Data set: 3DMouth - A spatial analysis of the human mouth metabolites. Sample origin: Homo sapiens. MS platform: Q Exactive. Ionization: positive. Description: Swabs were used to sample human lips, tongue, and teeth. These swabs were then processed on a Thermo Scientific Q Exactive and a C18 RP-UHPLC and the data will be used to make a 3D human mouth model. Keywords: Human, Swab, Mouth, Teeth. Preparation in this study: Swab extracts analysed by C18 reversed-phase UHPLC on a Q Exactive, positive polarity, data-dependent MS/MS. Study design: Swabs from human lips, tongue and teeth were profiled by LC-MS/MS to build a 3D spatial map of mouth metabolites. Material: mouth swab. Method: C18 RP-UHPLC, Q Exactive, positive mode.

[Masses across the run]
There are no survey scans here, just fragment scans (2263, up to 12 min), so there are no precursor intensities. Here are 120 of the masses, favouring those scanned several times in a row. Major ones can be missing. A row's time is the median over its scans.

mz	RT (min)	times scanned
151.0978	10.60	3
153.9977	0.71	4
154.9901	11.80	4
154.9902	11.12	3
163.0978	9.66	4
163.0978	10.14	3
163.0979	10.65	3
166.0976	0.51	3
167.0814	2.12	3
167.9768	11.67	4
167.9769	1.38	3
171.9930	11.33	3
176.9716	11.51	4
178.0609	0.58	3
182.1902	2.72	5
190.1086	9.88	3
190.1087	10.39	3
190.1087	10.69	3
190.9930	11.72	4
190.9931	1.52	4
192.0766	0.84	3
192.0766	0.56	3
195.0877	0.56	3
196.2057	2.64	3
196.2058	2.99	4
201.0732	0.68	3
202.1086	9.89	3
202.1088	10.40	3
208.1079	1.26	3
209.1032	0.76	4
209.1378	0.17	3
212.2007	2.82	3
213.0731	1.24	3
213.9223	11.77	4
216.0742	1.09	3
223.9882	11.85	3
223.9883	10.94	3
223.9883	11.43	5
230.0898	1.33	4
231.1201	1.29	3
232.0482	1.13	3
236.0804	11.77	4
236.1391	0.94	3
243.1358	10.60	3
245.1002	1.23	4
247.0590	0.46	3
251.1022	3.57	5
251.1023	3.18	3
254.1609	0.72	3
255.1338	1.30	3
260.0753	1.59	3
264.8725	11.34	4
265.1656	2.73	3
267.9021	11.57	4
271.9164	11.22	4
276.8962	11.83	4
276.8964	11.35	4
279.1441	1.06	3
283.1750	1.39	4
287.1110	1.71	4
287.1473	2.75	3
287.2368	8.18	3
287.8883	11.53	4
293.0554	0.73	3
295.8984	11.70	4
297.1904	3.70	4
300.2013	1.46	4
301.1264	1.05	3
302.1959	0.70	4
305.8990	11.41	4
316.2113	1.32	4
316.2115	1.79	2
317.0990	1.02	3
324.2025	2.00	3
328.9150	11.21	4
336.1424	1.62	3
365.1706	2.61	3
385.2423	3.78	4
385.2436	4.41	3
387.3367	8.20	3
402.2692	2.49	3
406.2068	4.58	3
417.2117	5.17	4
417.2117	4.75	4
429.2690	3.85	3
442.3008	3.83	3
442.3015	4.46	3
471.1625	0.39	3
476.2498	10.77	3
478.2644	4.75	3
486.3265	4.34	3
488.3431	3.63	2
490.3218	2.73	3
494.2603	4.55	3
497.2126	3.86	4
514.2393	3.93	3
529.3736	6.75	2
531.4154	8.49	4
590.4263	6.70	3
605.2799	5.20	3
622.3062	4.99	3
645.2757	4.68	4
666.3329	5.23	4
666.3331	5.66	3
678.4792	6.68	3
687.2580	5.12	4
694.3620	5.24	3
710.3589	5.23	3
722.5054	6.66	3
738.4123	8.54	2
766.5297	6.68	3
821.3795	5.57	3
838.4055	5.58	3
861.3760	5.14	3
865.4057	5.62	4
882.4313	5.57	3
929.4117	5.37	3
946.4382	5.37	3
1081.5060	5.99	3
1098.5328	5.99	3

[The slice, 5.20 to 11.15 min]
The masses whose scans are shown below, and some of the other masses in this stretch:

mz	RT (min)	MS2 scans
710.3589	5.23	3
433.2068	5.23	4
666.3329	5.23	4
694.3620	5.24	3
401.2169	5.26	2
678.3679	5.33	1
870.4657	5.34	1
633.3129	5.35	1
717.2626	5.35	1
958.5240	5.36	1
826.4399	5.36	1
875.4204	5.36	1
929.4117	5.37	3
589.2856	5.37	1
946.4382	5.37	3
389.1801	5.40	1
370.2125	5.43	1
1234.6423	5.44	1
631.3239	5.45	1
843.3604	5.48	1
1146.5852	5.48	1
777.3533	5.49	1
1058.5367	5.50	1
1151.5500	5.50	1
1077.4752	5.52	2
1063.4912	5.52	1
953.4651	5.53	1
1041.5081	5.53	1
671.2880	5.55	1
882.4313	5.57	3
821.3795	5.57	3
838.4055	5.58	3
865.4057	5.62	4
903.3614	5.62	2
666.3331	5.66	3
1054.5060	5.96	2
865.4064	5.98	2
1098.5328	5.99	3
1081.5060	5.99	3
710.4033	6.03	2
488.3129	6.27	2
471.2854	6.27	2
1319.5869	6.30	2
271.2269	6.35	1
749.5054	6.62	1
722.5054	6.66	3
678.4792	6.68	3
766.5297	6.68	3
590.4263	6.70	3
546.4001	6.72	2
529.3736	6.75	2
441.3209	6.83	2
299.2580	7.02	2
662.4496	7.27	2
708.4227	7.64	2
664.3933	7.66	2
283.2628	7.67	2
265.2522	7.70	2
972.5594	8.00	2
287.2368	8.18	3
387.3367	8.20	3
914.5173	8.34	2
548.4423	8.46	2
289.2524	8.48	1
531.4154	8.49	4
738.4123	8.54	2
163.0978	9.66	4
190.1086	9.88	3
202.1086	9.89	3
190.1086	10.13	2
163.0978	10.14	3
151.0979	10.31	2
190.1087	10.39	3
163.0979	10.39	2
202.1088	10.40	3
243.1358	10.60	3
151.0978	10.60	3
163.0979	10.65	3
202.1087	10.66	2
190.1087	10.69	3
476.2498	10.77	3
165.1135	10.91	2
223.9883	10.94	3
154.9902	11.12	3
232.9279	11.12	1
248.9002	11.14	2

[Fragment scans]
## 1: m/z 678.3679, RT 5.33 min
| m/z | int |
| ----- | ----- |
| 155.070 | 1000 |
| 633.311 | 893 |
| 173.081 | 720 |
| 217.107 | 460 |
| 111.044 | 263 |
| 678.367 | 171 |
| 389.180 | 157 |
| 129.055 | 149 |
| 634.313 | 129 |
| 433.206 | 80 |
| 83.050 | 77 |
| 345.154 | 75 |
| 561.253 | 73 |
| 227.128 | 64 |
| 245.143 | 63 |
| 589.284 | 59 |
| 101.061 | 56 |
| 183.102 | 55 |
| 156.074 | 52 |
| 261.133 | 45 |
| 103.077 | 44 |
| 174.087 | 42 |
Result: Candidate ion formulas, none certain: C32H56NO14+ 0.31. Precursor loses C2H7N to 633.311. Low-mass fragments fit 101.061 C5H9O2+.

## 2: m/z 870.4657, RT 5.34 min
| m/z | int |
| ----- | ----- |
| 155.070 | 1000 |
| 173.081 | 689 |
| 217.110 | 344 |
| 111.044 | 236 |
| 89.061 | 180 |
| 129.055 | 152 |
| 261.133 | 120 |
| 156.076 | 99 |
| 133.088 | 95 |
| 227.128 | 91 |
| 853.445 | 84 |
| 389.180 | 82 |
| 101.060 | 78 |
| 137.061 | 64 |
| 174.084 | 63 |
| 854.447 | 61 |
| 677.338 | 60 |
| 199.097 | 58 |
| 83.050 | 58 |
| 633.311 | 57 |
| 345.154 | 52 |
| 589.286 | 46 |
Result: Low-mass fragments fit 89.061 C4H9O2+, 83.050 C5H7O+.

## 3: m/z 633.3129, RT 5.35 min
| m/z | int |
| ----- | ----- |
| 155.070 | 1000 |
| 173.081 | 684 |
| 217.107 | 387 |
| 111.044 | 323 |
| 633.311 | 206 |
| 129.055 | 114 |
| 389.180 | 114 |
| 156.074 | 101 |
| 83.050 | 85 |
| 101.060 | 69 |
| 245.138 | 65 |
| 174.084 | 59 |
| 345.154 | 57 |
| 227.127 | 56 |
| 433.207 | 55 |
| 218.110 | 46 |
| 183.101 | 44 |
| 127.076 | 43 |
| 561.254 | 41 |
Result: Fragments: 217.107 C10H17O5+, 173.081 C8H13O4+, 111.044 C6H7O2+. Best ion formula, uncertain: C30H49O14+. Estimated probability 0.69.

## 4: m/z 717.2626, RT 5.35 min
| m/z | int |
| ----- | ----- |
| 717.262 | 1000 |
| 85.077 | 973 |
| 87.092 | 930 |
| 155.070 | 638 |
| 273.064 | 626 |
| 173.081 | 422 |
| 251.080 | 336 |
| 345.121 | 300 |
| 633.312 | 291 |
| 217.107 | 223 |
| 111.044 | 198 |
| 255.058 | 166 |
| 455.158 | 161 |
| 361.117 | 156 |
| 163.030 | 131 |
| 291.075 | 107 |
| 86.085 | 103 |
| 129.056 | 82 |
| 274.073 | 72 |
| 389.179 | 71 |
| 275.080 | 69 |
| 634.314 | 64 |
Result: Low-mass fragments fit 87.092 C4H11N2+, 85.077 C4H9N2+.

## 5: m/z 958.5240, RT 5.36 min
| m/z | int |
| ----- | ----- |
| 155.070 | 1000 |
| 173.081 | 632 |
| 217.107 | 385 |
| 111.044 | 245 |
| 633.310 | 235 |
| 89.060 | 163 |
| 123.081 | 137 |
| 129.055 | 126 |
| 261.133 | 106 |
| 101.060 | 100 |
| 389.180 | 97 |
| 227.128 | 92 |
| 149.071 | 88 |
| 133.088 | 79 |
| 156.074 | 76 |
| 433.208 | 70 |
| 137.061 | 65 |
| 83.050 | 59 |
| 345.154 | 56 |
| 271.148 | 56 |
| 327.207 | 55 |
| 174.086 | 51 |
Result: Low-mass fragments fit 89.060 C4H9O2+, 83.050 C5H7O+.

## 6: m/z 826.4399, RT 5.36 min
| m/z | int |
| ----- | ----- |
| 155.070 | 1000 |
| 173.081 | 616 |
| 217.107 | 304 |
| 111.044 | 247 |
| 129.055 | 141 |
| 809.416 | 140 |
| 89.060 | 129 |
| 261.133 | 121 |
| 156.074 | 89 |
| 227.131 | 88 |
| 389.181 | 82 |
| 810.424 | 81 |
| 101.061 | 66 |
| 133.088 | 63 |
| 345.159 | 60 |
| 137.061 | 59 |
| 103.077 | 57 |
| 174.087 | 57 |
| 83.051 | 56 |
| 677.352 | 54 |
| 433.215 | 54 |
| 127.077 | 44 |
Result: Precursor loses NH3 to 809.416. Low-mass fragments fit 103.077 C5H11O2+, 101.061 C5H9O2+, 89.060 C4H9O2+, 83.051 C5H7O+.

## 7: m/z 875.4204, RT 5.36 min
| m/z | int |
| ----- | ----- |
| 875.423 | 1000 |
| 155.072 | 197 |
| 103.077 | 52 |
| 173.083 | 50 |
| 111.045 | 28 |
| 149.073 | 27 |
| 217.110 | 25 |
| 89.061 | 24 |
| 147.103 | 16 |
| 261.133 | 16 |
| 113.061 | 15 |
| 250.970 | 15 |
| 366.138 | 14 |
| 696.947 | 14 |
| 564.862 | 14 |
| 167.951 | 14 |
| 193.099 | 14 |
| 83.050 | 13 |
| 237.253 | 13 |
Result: Low-mass fragments fit 113.061 C6H9O2+, 111.045 C6H7O2+, 103.077 C5H11O2+, 89.061 C4H9O2+, 83.050 C5H7O+.

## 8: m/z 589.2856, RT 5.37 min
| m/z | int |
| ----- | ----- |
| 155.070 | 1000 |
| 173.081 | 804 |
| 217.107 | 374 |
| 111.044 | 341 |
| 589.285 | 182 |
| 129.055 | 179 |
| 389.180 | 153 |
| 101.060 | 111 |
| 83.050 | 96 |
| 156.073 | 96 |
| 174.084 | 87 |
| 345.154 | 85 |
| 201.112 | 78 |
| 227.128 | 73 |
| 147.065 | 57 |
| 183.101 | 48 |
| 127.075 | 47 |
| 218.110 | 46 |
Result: Assigned product ions: 217.107 C10H17O5+, 173.081 C8H13O4+, 129.055 C6H9O3+, 111.044 C6H7O2+. Best ion formula, uncertain: C28H45O13+. Estimated probability 0.85.

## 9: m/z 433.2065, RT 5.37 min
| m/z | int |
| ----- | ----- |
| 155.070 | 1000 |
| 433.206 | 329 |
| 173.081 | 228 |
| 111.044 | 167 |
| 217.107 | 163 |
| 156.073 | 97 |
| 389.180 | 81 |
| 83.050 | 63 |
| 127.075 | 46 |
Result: [M+H]+ of C20H32O10; best candidate, uncertain: 1,4,7,14,17,20-hexaoxacyclohexacosane-8,13,21,26-tetrone, O=C1CCCCC(=O)OCCOCCOC(=O)CCCCC(=O)OCCOCCO1. Estimated probability 0.67. Likely class: Carboxylic acids and derivatives.
Candidates for C20H32O10 [M+H]+, with the chance of each: 1,4,7,14,17,20-hexaoxacyclohexacosane-8,13,21,26-tetrone, O=C1CCCCC(=O)OCCOCCOC(=O)CCCCC(=O)OCCOCCO1 0.67; other 0.33

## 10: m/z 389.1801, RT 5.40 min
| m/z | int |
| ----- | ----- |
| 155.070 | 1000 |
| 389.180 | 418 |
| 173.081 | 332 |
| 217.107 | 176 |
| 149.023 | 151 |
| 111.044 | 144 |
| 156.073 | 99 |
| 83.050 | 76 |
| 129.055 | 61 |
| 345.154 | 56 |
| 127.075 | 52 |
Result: Fragment formulas: 217.107 C10H17O5+, 173.081 C8H13O4+, 149.023 C8H5O3+, 129.055 C6H9O3+, 111.044 C6H7O2+, 83.050 C5H7O+. [M+H]+ of C18H28O9; best candidate, uncertain: 1,4,7,14,17-pentaoxacyclotricosane-8,13,18,23-tetrone, O=C1CCCCC(=O)OCCOC(=O)CCCCC(=O)OCCOCCO1. Estimated probability 0.65.
Candidates for C18H28O9 [M+H]+, with the chance of each: 1,4,7,14,17-pentaoxacyclotricosane-8,13,18,23-tetrone, O=C1CCCCC(=O)OCCOC(=O)CCCCC(=O)OCCOCCO1 0.65; other 0.35

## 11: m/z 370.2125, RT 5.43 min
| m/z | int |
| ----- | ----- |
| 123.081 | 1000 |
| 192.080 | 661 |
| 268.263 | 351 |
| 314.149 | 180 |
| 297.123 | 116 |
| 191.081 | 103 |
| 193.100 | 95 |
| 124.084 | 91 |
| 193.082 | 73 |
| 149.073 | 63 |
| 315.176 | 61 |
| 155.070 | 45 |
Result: Fragments: 314.149 C17H20N3O3+, 192.080 C14H10N+, 123.081 C8H11O+. Likely formula C21H27N3O3 ([M+H]+, ion C21H28N3O3+). Estimated probability 0.86.

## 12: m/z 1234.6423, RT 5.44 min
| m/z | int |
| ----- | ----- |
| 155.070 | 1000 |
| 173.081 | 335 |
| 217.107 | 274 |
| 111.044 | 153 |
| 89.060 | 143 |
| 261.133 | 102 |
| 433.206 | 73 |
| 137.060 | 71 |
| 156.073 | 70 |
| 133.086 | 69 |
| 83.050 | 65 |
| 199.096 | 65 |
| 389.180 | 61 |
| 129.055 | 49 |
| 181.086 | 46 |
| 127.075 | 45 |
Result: Best ion formula, uncertain: C56H100NO28+. Another ion of the same compound would help confirm this. Estimated probability 0.56.

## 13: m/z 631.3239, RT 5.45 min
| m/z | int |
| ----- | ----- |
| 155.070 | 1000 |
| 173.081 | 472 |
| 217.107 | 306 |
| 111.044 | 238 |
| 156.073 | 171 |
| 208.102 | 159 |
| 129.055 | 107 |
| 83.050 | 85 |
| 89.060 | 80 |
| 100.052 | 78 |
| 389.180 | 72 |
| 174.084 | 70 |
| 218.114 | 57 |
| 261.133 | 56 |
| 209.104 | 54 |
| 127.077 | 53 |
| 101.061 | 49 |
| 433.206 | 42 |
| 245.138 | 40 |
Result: Low-mass fragments fit 127.077 C7H11O2+, 89.060 C4H9O2+.

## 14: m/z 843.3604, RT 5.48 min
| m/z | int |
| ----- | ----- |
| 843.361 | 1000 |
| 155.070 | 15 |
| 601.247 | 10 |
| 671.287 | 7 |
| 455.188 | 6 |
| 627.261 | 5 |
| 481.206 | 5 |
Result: Likely formula C38H60O19 ([M+Na]+, ion C38H60NaO19+). Another ion of the same compound would help confirm this. Estimated probability 0.83.

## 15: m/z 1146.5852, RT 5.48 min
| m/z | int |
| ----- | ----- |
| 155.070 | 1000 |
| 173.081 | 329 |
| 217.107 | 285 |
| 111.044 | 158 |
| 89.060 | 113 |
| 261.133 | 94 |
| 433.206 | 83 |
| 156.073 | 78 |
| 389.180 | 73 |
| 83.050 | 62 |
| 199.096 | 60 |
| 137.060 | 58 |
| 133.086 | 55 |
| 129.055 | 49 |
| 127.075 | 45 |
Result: Likely formula C26H44O13 ([2M+NH4]+, ion C52H92NO26+). Estimated probability 0.80. Likely class: Carboxylic acids and derivatives. Another ion of the same compound would help confirm this.

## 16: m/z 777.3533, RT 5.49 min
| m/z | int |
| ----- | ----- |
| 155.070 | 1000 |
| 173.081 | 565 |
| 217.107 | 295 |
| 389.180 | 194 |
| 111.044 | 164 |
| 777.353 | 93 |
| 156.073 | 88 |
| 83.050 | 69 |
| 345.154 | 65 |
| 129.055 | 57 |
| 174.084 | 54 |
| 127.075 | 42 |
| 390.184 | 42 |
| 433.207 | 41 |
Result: Likely formula C18H28O9 ([2M+H]+, ion C36H57O18+). Another ion of the same compound would help confirm this. Estimated probability 0.75.

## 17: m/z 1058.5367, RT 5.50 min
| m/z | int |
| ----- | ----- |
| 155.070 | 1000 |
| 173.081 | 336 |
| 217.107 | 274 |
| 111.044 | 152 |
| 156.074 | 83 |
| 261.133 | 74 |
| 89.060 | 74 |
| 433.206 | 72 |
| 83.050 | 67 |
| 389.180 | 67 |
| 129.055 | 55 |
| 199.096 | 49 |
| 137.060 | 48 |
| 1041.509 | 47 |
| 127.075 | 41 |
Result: Best ion formula, uncertain: C48H84NO24+. Estimated probability 0.53.

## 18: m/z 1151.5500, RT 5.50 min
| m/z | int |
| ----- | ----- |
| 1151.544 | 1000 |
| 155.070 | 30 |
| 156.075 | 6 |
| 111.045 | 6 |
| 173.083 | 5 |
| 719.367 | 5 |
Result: Best ion formula, uncertain: C52H88NaO26+. Another ion of the same compound would help confirm this. Estimated probability 0.75.

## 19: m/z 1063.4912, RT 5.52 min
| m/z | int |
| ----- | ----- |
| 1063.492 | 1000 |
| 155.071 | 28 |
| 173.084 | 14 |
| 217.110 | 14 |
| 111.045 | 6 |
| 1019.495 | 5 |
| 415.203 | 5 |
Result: Best ion formula, uncertain: C48H80NaO24+. Another ion of the same compound would help confirm this. Estimated probability 0.85.

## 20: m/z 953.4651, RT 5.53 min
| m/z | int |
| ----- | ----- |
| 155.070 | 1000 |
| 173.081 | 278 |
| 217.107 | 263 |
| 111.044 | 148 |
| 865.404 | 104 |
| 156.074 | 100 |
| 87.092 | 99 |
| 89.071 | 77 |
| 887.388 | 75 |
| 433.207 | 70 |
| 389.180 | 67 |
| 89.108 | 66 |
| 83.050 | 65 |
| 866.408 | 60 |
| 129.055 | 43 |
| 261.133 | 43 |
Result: Best ion formula, uncertain: C44H73O22+. Another ion of the same compound would help confirm this. Estimated probability 0.61.

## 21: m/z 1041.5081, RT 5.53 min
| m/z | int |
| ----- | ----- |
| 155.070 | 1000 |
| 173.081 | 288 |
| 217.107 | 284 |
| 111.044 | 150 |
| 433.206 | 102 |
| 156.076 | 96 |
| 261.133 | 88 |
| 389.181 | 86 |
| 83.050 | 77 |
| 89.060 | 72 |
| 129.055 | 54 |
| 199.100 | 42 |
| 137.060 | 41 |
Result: Best ion formula, uncertain: C48H81O24+. Another ion of the same compound would help confirm this. Estimated probability 0.80.

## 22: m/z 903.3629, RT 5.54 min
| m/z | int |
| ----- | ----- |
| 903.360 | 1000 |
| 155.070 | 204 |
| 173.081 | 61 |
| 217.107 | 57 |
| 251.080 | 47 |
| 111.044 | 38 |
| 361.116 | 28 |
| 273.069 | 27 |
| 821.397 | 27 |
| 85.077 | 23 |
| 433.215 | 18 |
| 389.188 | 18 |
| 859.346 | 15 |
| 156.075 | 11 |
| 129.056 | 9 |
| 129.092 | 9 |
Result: Likely formula C40H64O20 ([M+K]+, ion C40H64KO20+). Another ion of the same compound would help confirm this. Estimated probability 0.83.

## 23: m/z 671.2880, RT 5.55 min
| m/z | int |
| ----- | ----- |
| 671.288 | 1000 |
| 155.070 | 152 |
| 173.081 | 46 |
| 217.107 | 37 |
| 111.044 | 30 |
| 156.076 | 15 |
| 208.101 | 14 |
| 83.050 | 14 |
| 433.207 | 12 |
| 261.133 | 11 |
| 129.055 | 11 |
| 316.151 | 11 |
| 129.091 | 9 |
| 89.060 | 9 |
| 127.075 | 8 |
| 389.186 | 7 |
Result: Likely formula C30H48O15 ([M+Na]+, ion C30H48NaO15+). Estimated probability 0.89. Likely class: Carboxylic acids and derivatives. Another ion of the same compound would help confirm this.

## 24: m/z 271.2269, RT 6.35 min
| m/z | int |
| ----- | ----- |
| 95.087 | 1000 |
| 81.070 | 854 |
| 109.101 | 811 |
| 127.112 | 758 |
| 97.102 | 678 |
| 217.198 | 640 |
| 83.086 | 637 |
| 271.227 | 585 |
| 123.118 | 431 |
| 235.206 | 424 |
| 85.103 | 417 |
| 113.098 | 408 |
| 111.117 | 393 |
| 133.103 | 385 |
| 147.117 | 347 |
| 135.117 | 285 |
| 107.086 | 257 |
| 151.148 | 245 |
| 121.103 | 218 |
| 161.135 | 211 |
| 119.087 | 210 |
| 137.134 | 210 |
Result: Peaks explained: 109.101 C8H13+, 95.087 C7H11+, 81.070 C6H9+. Likely formula C16H30O3 ([M+H]+, ion C16H31O3+). Estimated probability 0.91.

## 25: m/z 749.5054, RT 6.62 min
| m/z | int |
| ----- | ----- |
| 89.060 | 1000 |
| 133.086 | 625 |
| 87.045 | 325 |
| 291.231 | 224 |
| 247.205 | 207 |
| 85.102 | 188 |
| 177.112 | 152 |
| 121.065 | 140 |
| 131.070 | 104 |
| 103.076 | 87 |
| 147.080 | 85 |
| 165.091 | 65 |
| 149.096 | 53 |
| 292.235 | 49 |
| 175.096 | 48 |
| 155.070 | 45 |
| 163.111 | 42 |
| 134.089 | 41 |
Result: Assigned ions: 89.060 C4H9O2+, 87.045 C4H7O2+. Tentatively CCCCCCCCCc1ccc(OCCOCCOCCOCCOCCOCCOCCOCCOCCOCCOCCOCCO)cc1 or a related isomer (C39H72O13, [M+H]+). Estimated probability 0.52. Likely class: Phenol ethers.
Candidates for C39H72O13 [M+H]+, with the chance of each: CCCCCCCCCc1ccc(OCCOCCOCCOCCOCCOCCOCCOCCOCCOCCOCCOCCO)cc1 0.38; other 0.62

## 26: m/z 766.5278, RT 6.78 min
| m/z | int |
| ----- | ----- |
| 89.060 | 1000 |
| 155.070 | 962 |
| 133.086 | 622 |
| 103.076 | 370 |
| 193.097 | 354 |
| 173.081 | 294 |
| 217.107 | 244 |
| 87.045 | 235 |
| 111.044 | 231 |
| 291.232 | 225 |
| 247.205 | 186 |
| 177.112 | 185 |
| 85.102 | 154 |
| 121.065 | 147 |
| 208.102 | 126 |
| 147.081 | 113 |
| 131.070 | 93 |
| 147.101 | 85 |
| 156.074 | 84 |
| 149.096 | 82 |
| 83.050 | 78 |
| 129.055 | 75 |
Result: Appears at about the same time as scan 25, and together they fit one molecule, C39H72O13, as [M+H]+ there and [M+NH4]+ here. Assigned ions: 173.081 C8H13O4+, 103.076 C5H11O2+, 89.060 C4H9O2+. Tentatively CCCCCCCCCc1ccc(OCCOCCOCCOCCOCCOCCOCCOCCOCCOCCOCCOCCO)cc1 or a related isomer (C39H72O13, [M+NH4]+). Estimated probability 0.51.
Candidates for C39H72O13 [M+NH4]+, with the chance of each: CCCCCCCCCc1ccc(OCCOCCOCCOCCOCCOCCOCCOCCOCCOCCOCCOCCO)cc1 0.23; CCCCCCC(C)(C)c1ccc(OCCOCCOCCOCCOCCOCCOCCOCCOCCOCCOCCOCCO)cc1 0.03; other 0.74

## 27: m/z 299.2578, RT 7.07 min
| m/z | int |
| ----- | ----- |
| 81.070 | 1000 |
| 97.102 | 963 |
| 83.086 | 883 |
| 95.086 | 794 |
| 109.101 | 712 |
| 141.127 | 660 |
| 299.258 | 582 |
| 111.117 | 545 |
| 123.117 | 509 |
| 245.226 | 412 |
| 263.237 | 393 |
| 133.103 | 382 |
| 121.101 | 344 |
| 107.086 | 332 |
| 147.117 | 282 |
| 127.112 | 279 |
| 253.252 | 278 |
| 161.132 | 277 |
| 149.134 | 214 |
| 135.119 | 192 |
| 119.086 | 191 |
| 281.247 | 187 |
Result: Fragment formulas: 97.102 C7H13+, 83.086 C6H11+, 81.070 C6H9+. Level 3: related to FA 18:2, with +H2O (+18.0106 Da). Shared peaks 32, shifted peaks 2. That gives C18H35O3+. Most simply water added: a hydrated form, or a less dehydrated ion of the same compound, position undetermined. The link is tentative.

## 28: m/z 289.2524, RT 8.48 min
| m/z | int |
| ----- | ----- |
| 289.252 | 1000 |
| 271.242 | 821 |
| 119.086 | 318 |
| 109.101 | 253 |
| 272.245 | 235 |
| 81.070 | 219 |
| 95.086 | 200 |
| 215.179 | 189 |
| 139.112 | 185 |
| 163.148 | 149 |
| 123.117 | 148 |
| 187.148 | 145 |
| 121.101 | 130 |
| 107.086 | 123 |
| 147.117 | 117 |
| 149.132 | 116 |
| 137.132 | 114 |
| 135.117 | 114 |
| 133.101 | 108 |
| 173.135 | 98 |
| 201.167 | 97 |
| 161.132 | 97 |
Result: Peaks explained: 271.242 C20H31+, 119.086 C9H11+, 109.101 C8H13+. The ion is C20H33O+. Estimated probability 1.00.

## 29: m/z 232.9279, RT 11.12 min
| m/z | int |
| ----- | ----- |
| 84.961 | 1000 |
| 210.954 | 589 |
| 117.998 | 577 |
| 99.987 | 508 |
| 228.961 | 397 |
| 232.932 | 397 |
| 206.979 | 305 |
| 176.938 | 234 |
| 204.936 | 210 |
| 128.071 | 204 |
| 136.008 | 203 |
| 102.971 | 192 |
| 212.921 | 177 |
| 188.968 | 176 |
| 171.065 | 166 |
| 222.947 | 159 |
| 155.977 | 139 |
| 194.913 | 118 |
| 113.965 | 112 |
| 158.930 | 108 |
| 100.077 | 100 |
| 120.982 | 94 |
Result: Likely inorganic or metal-containing ion. Estimated probability 0.80.

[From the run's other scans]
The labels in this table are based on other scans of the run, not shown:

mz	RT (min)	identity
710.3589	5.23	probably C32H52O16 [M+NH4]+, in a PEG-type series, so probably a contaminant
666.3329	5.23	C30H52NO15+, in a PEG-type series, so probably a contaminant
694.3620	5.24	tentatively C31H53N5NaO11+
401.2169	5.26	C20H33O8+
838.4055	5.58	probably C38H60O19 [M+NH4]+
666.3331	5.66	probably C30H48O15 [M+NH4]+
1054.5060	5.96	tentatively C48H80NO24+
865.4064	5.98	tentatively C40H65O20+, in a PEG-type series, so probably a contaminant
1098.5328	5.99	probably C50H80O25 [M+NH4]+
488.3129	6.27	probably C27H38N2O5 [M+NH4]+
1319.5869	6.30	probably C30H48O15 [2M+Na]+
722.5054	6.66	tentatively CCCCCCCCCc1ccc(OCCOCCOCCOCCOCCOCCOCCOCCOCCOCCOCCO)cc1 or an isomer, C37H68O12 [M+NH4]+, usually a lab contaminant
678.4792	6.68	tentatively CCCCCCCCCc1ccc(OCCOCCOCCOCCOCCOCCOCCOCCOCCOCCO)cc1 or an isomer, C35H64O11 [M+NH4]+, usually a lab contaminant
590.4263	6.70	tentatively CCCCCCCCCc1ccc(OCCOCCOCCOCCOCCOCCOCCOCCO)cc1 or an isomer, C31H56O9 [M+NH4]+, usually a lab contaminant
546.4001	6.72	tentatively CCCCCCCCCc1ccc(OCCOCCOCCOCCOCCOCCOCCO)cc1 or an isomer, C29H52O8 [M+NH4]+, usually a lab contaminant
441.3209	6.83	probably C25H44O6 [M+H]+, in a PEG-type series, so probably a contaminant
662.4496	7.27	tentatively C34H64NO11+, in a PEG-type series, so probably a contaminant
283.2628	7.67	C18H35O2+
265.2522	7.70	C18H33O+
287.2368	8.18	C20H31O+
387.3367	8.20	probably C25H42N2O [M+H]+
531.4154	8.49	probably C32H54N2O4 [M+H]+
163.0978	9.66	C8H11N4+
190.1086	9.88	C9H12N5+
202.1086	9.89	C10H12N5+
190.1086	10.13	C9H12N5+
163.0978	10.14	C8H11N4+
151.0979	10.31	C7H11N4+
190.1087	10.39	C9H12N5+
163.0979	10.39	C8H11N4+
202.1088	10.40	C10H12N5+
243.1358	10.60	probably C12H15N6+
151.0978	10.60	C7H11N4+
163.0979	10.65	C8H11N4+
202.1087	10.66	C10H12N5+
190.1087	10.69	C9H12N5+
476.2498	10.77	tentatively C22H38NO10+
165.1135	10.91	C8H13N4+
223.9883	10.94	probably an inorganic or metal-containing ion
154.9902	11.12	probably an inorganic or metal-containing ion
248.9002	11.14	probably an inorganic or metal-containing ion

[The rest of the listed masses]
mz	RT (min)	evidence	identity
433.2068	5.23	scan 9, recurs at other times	tentatively 1,4,7,14,17,20-hexaoxacyclohexacosane-8,13,21,26-tetrone, C20H32O10 [M+H]+, usually a lab contaminant (perhaps background, or a peak's tail)
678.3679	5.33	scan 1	not assigned
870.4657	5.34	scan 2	not assigned
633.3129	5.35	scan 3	tentatively C30H49O14+
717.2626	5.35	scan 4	not assigned
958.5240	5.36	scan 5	not assigned
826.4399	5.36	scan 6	not assigned
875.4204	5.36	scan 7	not assigned
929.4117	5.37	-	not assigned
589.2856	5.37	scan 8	tentatively C28H45O13+
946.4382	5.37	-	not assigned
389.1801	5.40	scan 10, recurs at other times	tentatively 1,4,7,14,17-pentaoxacyclotricosane-8,13,18,23-tetrone, C18H28O9 [M+H]+, usually a lab contaminant (perhaps background, or a peak's tail)
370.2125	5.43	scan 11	probably C21H27N3O3 [M+H]+
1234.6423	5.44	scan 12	tentatively C56H100NO28+, in a PEG-type series, so probably a contaminant
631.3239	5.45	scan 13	not assigned
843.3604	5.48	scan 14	probably C38H60O19 [M+Na]+
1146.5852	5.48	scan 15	probably C26H44O13 [2M+NH4]+, in a PEG-type series, so probably a contaminant
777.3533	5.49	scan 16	probably C18H28O9 [2M+H]+, in a PEG-type series, so probably a contaminant
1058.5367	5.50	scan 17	tentatively C48H84NO24+, in a PEG-type series, so probably a contaminant
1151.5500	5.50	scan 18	tentatively C52H88NaO26+
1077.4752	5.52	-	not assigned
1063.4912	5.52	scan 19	tentatively C48H80NaO24+
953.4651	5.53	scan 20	tentatively C44H73O22+, in a PEG-type series, so probably a contaminant
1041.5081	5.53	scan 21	tentatively C48H81O24+
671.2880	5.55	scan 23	probably C30H48O15 [M+Na]+
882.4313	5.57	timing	probably [M+NH4]+ of the molecule that gives 903.3614 (C40H64O20)
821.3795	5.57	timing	probably [M+H]+ of the molecule that gives 838.4055 (C38H60O19)
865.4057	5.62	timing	probably [M+H]+ of the molecule that gives 903.3614 (C40H64O20)
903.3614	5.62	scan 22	probably C40H64O20 [M+K]+
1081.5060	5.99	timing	probably [M+H]+ of the molecule that gives 1098.5328 (C50H80O25)
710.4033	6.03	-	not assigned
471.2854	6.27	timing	probably [M+H]+ of the molecule that gives 488.3129 (C27H38N2O5)
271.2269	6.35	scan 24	probably C16H30O3 [M+H]+
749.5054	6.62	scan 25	tentatively CCCCCCCCCc1ccc(OCCOCCOCCOCCOCCOCCOCCOCCOCCOCCOCCOCCO)cc1 or an isomer, C39H72O13 [M+H]+, usually a lab contaminant
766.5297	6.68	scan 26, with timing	probably [M+NH4]+ of the molecule that gives 749.5054 (C39H72O13), usually a lab contaminant
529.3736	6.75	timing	probably [M+H]+ of the molecule that gives 546.4001 (tentatively CCCCCCCCCc1ccc(OCCOCCOCCOCCOCCOCCOCCO)cc1 or an isomer), usually a lab contaminant
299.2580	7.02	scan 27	C18H35O3+
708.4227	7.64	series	likely an ethoxylated polymer, in a series 44.026 Da apart in neutral mass
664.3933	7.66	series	likely an ethoxylated polymer, in a series 44.026 Da apart in neutral mass
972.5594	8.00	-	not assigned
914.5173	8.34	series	likely an ethoxylated polymer, in a series 44.026 Da apart in neutral mass
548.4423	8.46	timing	probably [M+NH4]+ of the molecule that gives 531.4154 (C32H54N2O4)
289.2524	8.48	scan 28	C20H33O+
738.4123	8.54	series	likely an ethoxylated polymer, in a series 44.026 Da apart in neutral mass
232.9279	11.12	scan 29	probably an inorganic or metal-containing ion

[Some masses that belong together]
- At 5.58 min, 2 masses probably come from one molecule, C38H60O19: 838.4055 [M+NH4]+ and 821.3795 [M+H]+.
- At 5.62 min, 3 masses probably come from one molecule, C40H64O20: 903.3614 [M+K]+, 865.4057 [M+H]+ and 882.4313 [M+NH4]+.
- At 5.99 min, 2 masses probably come from one molecule, C50H80O25: 1098.5328 [M+NH4]+ and 1081.5060 [M+H]+.
- At 6.27 min, 2 masses probably come from one molecule, C27H38N2O5: 488.3129 [M+NH4]+ and 471.2854 [M+H]+.
- At 6.62 min, 2 masses probably come from one molecule, tentatively CCCCCCCCCc1ccc(OCCOCCOCCOCCOCCOCCOCCOCCOCCOCCOCCOCCO)cc1 or an isomer (C39H72O13), usually a lab contaminant: 749.5054 [M+H]+ and 766.5297 [M+NH4]+.
- At 6.72 min, 2 masses probably come from one molecule, tentatively CCCCCCCCCc1ccc(OCCOCCOCCOCCOCCOCCOCCO)cc1 or an isomer (C29H52O8), usually a lab contaminant: 546.4001 [M+NH4]+ and 529.3736 [M+H]+.
- At 8.49 min, 2 masses probably come from one molecule, C32H54N2O4: 531.4154 [M+H]+ and 548.4423 [M+NH4]+.